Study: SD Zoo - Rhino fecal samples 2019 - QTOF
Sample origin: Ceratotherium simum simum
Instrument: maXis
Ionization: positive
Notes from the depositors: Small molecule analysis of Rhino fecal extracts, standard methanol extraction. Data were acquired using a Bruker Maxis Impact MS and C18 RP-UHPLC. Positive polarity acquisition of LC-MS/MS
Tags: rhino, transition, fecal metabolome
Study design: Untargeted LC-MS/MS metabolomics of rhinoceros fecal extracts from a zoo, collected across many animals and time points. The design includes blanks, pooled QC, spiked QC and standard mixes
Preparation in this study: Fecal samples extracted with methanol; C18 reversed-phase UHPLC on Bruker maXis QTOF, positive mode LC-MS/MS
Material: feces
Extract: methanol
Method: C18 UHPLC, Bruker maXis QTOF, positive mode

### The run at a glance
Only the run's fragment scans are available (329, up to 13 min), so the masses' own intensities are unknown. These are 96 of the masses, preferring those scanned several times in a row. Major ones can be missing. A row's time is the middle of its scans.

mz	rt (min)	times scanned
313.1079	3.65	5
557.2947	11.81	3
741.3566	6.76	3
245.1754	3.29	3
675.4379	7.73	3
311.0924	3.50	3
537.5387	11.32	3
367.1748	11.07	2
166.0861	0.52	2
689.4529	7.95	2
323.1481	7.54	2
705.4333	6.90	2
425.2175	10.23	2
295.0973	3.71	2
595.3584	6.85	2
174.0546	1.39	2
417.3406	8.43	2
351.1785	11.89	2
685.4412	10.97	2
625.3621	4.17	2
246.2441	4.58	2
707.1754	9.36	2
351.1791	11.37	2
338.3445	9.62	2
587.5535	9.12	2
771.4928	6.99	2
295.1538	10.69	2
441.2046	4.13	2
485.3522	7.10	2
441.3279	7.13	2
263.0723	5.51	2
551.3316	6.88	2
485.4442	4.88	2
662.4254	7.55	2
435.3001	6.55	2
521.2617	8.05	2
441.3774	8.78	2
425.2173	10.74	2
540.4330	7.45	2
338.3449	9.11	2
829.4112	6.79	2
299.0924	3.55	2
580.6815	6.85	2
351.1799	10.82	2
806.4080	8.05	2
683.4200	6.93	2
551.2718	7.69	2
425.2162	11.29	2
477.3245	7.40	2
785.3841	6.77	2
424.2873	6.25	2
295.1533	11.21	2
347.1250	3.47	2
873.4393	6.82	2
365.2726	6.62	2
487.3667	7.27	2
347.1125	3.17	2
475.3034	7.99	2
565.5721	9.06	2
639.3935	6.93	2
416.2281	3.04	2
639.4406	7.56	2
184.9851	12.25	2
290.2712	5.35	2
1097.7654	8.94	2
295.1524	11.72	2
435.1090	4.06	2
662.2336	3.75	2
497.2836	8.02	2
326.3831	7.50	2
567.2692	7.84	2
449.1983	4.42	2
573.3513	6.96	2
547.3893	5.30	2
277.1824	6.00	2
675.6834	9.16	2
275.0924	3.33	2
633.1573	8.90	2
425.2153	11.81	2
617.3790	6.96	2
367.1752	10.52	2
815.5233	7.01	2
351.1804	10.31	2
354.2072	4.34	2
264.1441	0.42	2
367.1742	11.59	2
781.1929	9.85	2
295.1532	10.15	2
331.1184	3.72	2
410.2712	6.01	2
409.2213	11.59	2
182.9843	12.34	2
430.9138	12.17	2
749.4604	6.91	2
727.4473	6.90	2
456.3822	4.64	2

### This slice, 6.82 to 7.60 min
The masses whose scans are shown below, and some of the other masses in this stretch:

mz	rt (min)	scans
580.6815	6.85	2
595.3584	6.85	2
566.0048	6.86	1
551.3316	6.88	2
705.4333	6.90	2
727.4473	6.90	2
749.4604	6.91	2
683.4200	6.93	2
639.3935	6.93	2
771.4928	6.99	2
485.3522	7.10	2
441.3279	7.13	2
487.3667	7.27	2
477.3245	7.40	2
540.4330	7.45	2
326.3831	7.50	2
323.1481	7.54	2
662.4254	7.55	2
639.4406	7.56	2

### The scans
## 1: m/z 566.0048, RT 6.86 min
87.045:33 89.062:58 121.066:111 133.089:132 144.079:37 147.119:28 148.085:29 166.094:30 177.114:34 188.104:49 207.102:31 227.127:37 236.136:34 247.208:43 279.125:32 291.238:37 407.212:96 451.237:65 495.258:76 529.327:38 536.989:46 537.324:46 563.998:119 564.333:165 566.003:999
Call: Low-mass fragments fit 121.066 C8H9O+, 87.045 C4H7O2+.

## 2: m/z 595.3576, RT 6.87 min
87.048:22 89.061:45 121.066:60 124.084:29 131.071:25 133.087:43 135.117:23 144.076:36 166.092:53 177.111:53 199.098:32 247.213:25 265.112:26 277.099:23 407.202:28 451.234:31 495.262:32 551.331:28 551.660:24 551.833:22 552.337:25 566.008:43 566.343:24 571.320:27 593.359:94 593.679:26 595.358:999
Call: Low-mass fragments fit 135.117 C10H15+, 131.071 C6H11O3+, 121.066 C8H9O+.

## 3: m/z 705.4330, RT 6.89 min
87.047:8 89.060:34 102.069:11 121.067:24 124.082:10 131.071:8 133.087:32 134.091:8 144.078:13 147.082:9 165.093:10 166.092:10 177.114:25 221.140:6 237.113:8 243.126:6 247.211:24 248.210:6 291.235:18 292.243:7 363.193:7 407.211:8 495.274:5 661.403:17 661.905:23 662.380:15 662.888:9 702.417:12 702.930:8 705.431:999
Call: Tentative composition C32H65O16+. This scan alone may not settle the call.

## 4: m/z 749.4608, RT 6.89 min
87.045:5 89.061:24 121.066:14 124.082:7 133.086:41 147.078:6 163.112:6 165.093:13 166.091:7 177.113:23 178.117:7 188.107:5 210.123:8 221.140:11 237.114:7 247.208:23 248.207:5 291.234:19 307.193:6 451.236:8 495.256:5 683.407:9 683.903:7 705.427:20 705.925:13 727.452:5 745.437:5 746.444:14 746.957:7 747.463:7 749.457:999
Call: Low-mass fragments fit 89.061 C4H9O2+, 87.045 C4H7O2+. Commonly read as 89.061 (polyethylene glycol unit), though other structures fit.

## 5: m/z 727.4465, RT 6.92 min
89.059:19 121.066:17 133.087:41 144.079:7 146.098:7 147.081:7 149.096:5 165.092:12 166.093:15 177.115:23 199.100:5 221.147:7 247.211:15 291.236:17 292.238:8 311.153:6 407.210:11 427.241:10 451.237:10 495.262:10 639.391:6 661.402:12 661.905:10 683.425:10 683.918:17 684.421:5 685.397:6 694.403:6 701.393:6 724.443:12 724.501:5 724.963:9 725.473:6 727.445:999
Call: Neutral losses: C3H6 to 685.397. Low-mass fragments fit 121.066 C8H9O+, 89.059 C4H9O2+. Commonly read as 89.059 (polyethylene glycol unit), though other structures fit.

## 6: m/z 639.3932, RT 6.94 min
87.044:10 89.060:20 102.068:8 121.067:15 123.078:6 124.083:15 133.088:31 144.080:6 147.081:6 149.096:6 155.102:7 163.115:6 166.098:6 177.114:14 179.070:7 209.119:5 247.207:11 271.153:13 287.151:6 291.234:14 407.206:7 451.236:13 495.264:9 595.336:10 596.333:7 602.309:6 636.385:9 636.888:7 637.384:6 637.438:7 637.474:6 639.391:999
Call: Low-mass fragments fit 89.060 C4H9O2+, 87.044 C4H7O2+. Commonly read as 89.060 (polyethylene glycol unit), though other structures fit.

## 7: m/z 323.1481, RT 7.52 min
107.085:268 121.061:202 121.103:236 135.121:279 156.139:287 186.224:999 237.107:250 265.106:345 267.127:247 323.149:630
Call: Tentative composition C15H24NaO6+. This spectrum alone may not be enough to confirm it. Much of the strong signal is not assigned to this ion.

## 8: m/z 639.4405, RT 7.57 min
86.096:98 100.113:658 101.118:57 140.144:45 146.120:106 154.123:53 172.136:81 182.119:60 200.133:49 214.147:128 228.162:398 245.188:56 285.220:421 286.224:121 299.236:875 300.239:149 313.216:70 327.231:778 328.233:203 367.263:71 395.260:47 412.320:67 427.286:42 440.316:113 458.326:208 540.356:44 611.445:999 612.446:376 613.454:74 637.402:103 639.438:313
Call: Neutral losses: CO to 611.445. Low-mass fragments fit 100.113 C6H14N+, 86.096 C5H12N+.

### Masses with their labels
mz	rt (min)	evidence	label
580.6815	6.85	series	likely an ethoxylated polymer, one of a series with steps of C2H4O
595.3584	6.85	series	likely an ethoxylated polymer, one of a series with steps of C2H4O
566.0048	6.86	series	likely an ethoxylated polymer, one of a series with steps of C2H4O
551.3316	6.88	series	likely an ethoxylated polymer, one of a series with steps of C2H4O
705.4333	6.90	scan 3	tentatively C32H65O16+, in a PEG-type series, so probably a contaminant
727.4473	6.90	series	likely an ethoxylated polymer, one of a series with steps of C2H4O
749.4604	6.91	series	likely an ethoxylated polymer, one of a series with steps of C2H4O
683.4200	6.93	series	likely an ethoxylated polymer, one of a series with steps of C2H4O
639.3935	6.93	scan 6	unlabelled
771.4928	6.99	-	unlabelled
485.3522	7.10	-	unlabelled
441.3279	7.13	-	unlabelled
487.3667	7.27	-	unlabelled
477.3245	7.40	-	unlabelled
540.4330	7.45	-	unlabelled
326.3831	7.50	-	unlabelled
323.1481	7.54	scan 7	tentatively C15H24NaO6+ (the spectrum may be mixed)
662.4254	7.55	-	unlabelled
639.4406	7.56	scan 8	unlabelled